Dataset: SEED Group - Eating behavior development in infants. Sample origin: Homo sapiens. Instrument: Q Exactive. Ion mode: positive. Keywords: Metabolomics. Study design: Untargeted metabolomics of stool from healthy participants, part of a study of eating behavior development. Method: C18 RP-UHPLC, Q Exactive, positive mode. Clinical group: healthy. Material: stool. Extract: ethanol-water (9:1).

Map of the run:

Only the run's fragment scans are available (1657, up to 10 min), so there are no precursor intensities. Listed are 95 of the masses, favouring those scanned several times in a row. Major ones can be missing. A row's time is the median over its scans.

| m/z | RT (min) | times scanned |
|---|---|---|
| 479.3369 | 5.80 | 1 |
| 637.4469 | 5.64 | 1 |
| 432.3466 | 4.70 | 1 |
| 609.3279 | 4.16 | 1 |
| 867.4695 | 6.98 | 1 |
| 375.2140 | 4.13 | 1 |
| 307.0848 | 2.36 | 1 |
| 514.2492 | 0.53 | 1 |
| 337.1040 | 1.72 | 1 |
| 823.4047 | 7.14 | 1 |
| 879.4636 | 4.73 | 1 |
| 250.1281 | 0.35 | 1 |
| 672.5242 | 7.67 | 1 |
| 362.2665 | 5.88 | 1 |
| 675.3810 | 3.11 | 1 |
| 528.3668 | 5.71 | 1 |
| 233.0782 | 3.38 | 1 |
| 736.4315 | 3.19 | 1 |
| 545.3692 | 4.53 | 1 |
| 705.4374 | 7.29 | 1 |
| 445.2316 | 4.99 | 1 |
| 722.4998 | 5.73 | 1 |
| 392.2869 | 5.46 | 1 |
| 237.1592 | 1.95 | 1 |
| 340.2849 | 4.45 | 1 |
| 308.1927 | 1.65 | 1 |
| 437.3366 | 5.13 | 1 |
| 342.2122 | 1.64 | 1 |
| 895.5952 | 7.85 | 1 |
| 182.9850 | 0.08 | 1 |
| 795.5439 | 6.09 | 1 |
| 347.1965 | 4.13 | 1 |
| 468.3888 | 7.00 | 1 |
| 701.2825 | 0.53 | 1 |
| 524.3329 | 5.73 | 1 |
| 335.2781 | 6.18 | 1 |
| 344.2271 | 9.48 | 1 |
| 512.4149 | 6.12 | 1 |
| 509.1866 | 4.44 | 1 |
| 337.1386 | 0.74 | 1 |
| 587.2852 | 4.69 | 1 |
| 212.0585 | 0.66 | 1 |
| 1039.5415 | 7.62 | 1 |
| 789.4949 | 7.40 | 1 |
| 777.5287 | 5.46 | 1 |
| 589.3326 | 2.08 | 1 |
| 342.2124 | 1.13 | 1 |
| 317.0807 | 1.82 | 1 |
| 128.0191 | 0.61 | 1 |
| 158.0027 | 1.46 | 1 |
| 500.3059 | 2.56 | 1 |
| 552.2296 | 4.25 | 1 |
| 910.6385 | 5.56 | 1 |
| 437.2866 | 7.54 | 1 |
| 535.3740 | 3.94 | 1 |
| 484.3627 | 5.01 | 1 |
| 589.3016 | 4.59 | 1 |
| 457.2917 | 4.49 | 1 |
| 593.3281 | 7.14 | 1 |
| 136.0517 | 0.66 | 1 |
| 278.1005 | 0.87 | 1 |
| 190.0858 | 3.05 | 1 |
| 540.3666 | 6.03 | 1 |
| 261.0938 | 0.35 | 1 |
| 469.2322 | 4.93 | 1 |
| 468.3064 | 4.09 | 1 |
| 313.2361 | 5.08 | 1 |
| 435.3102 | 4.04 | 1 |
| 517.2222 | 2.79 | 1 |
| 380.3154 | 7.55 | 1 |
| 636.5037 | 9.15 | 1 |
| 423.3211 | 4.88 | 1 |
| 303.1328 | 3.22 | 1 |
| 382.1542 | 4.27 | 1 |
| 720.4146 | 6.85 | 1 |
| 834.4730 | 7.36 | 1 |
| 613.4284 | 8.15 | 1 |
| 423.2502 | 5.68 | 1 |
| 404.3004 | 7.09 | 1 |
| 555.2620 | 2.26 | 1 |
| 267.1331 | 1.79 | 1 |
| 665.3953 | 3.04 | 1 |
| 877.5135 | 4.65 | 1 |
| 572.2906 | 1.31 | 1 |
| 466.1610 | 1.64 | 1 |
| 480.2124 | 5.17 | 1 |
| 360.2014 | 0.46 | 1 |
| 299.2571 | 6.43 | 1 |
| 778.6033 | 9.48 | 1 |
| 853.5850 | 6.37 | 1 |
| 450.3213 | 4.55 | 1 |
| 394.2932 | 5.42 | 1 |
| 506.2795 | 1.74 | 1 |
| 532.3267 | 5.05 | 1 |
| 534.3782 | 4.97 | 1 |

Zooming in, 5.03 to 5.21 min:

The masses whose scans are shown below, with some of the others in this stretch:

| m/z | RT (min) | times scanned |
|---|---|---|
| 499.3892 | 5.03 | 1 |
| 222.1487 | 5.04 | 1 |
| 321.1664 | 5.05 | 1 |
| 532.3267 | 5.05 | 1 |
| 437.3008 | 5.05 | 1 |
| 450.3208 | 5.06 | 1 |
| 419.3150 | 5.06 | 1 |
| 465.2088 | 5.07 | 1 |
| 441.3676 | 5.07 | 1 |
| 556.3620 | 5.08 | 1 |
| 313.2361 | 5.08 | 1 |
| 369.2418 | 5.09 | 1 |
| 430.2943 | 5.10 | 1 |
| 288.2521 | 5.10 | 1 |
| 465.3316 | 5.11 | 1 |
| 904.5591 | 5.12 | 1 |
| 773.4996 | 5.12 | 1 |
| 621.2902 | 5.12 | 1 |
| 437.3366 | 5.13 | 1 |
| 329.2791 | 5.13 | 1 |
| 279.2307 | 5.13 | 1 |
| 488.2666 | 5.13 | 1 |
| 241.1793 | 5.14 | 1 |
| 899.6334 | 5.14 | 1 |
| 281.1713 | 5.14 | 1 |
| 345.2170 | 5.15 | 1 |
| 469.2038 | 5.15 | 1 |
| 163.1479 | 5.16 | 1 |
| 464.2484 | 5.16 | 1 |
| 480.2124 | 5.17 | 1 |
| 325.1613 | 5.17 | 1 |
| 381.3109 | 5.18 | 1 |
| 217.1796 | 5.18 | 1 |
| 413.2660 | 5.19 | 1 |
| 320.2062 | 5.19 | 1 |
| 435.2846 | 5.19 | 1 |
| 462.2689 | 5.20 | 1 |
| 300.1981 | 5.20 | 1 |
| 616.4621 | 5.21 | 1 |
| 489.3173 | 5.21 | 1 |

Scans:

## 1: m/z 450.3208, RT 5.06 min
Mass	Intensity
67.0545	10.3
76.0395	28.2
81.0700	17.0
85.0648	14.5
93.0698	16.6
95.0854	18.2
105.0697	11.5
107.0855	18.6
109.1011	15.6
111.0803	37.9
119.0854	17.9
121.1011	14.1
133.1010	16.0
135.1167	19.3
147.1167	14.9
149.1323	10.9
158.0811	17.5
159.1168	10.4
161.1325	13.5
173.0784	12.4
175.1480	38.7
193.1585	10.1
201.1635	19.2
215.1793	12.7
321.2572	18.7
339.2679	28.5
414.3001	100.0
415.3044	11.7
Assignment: [M+H]+ of Glycoursodeoxycholic acid (C26H43NO5); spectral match. CC(CCC(=O)NCC(=O)O)C1CCC2C3C(O)CC4CC(O)CCC4(C)C3CCC12C The spectrum does not separate it from glycodeoxycholic acid (CC(CCC(=O)NCC(=O)O)C1CCC2C3CCC4CC(O)CCC4(C)C3CC(O)C12C). (Lipids and lipid-like molecules > Steroids and steroid derivatives)

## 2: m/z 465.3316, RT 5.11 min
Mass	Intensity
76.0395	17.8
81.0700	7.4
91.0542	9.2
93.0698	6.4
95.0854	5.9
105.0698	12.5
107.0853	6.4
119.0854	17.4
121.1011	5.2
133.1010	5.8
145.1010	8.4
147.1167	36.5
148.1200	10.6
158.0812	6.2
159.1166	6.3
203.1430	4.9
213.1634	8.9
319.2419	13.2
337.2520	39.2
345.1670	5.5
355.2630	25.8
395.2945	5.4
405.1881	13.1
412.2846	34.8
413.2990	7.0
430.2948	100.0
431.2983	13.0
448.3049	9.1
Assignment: Ion formula probably C26H45N2O5+. This ion alone may not settle the call. Confidence 0.86.

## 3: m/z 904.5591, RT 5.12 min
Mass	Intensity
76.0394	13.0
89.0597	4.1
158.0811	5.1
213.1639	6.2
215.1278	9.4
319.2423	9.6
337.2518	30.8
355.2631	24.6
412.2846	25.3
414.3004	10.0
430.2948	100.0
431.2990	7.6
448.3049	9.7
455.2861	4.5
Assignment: Low-mass fragments fit 158.0811 C7H12NO3+, 76.0394 C2H6NO2+. No formula scored well. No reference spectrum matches.

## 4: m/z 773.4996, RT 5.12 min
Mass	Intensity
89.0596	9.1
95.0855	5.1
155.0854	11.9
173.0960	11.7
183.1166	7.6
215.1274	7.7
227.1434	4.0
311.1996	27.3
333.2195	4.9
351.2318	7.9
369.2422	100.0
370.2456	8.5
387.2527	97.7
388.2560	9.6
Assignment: Ion formula probably C48H69O8+. Confidence 0.69.

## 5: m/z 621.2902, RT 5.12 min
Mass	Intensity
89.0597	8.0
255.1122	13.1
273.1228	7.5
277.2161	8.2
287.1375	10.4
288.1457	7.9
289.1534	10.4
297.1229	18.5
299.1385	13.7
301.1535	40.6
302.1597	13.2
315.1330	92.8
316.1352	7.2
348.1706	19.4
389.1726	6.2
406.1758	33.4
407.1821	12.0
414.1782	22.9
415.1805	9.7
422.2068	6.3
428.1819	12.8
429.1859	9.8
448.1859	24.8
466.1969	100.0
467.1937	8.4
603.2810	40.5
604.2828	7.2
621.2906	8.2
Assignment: Likely formula C33H40N4O8 ([M+H]+, ion C33H41N4O8+). Confidence 0.96. Likely class: Tetrapyrroles and derivatives.

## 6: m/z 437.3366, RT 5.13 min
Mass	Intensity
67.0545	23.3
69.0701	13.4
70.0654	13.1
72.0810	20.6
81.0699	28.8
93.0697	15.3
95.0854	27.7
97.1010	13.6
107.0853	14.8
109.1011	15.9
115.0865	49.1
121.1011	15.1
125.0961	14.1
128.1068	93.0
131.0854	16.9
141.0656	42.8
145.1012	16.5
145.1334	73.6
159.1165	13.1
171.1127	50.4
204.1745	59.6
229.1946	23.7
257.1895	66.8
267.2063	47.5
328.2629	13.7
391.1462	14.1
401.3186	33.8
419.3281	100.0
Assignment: Likely formula C25H44N2O4 ([M+H]+, ion C25H45N2O4+). Confidence 0.79.

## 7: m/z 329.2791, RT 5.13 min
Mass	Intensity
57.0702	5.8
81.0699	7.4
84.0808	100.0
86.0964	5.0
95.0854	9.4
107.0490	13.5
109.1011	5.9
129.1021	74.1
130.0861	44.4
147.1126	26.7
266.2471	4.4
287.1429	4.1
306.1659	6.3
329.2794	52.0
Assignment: Likely formula C18H36N2O3 ([M+H]+, ion C18H37N2O3+). Confidence 0.80. Likely class: Carboxylic acids and derivatives.
Candidates for C18H36N2O3 [M+H]+, with the chance of each: 28% Lys-C12:0, CCCCCCCCCCCC(=O)NC(CCCCN)C(=O)O | 5% Lauroyl Lysine, CCCCCCCCCCCC(=O)NCCCCC(N)C(=O)O | 67% other

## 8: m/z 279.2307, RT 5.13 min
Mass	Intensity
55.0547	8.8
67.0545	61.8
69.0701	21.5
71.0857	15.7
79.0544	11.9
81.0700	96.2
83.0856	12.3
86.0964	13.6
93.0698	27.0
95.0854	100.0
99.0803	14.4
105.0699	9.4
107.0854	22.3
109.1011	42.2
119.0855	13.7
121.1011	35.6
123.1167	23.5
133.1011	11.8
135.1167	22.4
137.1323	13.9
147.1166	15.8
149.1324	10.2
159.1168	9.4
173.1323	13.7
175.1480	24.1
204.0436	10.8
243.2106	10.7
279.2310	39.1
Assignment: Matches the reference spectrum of FA 18:2;O: C18H32O3, ion [M+H-H2O]+. Class: fatty acid.

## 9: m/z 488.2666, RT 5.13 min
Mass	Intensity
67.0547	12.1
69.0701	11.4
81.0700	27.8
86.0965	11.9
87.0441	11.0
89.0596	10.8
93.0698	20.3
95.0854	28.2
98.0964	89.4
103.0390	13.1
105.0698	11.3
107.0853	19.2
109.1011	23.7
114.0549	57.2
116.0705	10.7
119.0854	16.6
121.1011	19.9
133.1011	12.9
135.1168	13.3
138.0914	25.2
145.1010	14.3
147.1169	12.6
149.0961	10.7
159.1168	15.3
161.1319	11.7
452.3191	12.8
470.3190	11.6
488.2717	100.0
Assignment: Low-mass fragments fit 138.0914 C8H12NO+, 114.0549 C5H8NO2+, 98.0964 C6H12N+, 95.0854 C7H11+, 81.0700 C6H9+. Formula candidates: C24H42NO7S+ 0.51. If right, neutral C24H41NO7S, [M+H]+. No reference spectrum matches.

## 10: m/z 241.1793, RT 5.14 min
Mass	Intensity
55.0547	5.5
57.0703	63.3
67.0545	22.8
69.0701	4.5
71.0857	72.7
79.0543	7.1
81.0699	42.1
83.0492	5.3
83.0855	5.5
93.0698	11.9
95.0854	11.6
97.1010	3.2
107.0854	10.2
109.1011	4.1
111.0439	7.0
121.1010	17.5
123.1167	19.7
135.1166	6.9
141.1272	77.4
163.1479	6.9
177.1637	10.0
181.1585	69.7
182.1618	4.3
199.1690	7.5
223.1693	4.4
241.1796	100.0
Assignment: Composition C14H25O3+; not identified further. Confidence 1.00.

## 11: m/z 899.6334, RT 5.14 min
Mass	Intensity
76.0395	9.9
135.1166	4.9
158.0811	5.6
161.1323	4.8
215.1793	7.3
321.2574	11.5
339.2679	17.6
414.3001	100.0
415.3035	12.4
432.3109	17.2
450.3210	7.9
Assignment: Elutes with scan 1, and the two masses fit one molecule, C26H43NO5, as [M+H]+ there and [2M+H]+ here. The ion is then C52H87N2O10+.

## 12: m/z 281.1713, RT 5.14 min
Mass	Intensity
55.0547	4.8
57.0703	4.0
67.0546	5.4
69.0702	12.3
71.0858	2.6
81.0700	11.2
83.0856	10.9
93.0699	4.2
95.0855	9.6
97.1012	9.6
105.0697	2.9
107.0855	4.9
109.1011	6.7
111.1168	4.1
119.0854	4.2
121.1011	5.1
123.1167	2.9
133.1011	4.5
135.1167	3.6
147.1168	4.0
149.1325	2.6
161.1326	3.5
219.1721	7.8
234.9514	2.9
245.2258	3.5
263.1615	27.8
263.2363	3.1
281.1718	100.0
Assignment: Composition C14H26NaO4+; not identified further. This ion alone may not settle the call. Confidence 0.96.

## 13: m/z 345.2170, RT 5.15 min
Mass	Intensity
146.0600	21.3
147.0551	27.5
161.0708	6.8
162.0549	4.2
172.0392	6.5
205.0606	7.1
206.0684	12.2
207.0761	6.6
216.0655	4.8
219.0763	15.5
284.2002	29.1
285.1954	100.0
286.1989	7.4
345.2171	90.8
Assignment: Likely formula C20H28N2O3 ([M+H]+, ion C20H29N2O3+). Confidence 0.86.

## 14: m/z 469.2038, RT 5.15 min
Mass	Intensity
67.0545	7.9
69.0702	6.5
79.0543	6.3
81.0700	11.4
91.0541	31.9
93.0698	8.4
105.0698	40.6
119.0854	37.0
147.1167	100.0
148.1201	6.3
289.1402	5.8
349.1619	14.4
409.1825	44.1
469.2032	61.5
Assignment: Likely formula C21H34O10 ([M+Na]+, ion C21H34NaO10+). Confidence 0.93. Likely class: Carboxylic acids and derivatives.

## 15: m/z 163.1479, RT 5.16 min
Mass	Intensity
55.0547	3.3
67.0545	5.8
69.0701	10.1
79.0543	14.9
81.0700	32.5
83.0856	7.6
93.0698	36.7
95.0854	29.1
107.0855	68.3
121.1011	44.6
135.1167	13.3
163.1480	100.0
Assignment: Composition C12H19+; not identified further. Confidence 1.00.

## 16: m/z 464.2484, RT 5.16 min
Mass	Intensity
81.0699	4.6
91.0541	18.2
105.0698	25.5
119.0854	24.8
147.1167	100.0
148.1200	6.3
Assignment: Appears at about the same time as scan 14, and the two masses fit one molecule, C21H34O10, as [M+Na]+ there and [M+NH4]+ here. So this ion is probably C21H38NO10+.

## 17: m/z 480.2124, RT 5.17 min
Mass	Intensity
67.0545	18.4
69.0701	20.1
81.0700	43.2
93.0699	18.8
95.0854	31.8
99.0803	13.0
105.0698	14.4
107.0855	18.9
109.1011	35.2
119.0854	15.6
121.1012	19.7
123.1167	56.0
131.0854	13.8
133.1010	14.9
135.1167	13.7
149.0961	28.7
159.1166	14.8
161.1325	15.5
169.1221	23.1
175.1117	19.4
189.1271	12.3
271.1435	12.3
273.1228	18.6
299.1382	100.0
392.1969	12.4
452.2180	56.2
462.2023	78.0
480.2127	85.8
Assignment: Mass differences fit H2O to 462.2023, CO to 452.2180. Ion formula probably C26H30N3O6+. Confidence 0.78.
Candidates for C26H29N3O6 [M+H]+, with the chance of each: 5% C=CC1=C(C)C(=Cc2[nH]c(Cc3[nH]c(C=O)c(C)c3CCC(=O)O)c(CCC(=O)O)c2C)NC1=O | 5% C=CC1=C(C)C(=O)NC1=Cc1[nH]c(Cc2[nH]c(C=O)c(C)c2CCC(=O)O)c(CCC(=O)O)c1C | 90% other

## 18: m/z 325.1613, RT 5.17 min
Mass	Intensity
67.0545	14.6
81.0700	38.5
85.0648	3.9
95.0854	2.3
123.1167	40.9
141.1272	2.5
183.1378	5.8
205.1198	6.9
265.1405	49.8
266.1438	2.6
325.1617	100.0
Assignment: Likely formula C15H26O6 ([M+Na]+, ion C15H26NaO6+). Confidence 1.00. Likely class: Carboxylic acids and derivatives.
Candidates for C15H26O6 [M+Na]+, with the chance of each: 5% (3,6-diacetyloxy-2,4-dimethylheptyl) acetate, CC(=O)OCC(C)C(OC(C)=O)C(C)CC(C)OC(C)=O | 4% [(3R,4S,6R)-4,6-diacetyloxy-7-methyloctan-3-yl] acetate, CCC(OC(C)=O)C(CC(OC(C)=O)C(C)C)OC(C)=O | 3% CCCCCC(OC(C)=O)C(CCOC(C)=O)OC(C)=O (in silico) | 88% other

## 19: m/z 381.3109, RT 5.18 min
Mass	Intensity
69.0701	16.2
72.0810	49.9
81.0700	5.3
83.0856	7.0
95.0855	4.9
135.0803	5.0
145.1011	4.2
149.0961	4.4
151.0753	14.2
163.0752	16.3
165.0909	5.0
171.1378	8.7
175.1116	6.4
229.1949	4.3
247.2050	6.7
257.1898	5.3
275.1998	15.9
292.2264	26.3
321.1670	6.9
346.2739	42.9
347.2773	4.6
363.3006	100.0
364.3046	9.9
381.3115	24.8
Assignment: Likely formula C22H40N2O3 ([M+H]+, ion C22H41N2O3+). Confidence 0.94.

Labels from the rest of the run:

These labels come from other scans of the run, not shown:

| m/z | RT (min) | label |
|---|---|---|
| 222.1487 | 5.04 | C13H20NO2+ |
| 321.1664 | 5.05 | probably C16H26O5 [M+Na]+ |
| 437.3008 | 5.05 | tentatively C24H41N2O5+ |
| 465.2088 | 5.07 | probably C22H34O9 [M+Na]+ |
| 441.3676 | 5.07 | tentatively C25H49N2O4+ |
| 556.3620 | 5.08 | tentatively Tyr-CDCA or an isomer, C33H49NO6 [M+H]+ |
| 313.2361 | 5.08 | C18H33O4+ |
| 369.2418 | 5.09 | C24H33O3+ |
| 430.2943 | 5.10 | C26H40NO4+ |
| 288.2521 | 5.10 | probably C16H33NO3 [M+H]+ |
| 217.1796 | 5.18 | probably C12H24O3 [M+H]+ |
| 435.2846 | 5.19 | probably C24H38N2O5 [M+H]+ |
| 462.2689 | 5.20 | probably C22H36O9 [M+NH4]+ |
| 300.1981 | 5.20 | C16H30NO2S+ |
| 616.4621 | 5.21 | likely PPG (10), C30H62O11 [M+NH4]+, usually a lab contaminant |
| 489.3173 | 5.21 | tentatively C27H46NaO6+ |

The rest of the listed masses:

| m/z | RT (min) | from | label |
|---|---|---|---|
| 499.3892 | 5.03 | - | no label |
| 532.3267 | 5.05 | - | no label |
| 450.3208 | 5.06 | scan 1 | putatively Glycoursodeoxycholic acid or an isomer, C26H43NO5 [M+H]+ |
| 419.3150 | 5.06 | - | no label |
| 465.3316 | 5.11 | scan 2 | tentatively C26H45N2O5+ |
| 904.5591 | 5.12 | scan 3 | no label |
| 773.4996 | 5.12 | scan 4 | tentatively C48H69O8+ |
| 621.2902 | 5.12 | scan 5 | probably C33H40N4O8 [M+H]+ |
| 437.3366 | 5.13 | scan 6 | probably C25H44N2O4 [M+H]+ |
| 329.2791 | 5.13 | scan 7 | probably C18H36N2O3 [M+H]+ |
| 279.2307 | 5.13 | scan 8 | putatively FA 18:2;O, C18H32O3 [M+H-H2O]+ |
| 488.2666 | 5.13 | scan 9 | no label |
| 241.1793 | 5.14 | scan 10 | C14H25O3+ |
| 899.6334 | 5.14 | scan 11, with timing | probably [2M+H]+ of the molecule that gives 450.3208 (putatively Glycoursodeoxycholic acid or an isomer) |
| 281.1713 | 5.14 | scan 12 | probably C14H26NaO4+ |
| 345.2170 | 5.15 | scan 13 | probably C20H28N2O3 [M+H]+ |
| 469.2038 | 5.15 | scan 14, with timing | probably [M+Na]+ of the molecule that gives 464.2484 (C21H34O10) |
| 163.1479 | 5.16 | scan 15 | C12H19+ |
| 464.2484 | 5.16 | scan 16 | probably C21H34O10 [M+NH4]+ |
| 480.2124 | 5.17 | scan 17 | tentatively C26H30N3O6+ |
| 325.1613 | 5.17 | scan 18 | probably C15H26O6 [M+Na]+ |
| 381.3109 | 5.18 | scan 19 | probably C22H40N2O3 [M+H]+ |
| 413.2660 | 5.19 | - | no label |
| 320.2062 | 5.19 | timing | probably [M+NH4]+ of the molecule that gives 325.1613 (C15H26O6) |

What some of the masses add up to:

- At 5.06 min, 2 masses probably come from one molecule, putatively Glycoursodeoxycholic acid or an isomer (C26H43NO5): 450.3208 [M+H]+ and 899.6334 [2M+H]+.
- At 5.16 min, 2 masses probably come from one molecule, C21H34O10: 464.2484 [M+NH4]+ and 469.2038 [M+Na]+.
- At 5.17 min, 2 masses probably come from one molecule, C15H26O6: 325.1613 [M+Na]+ and 320.2062 [M+NH4]+.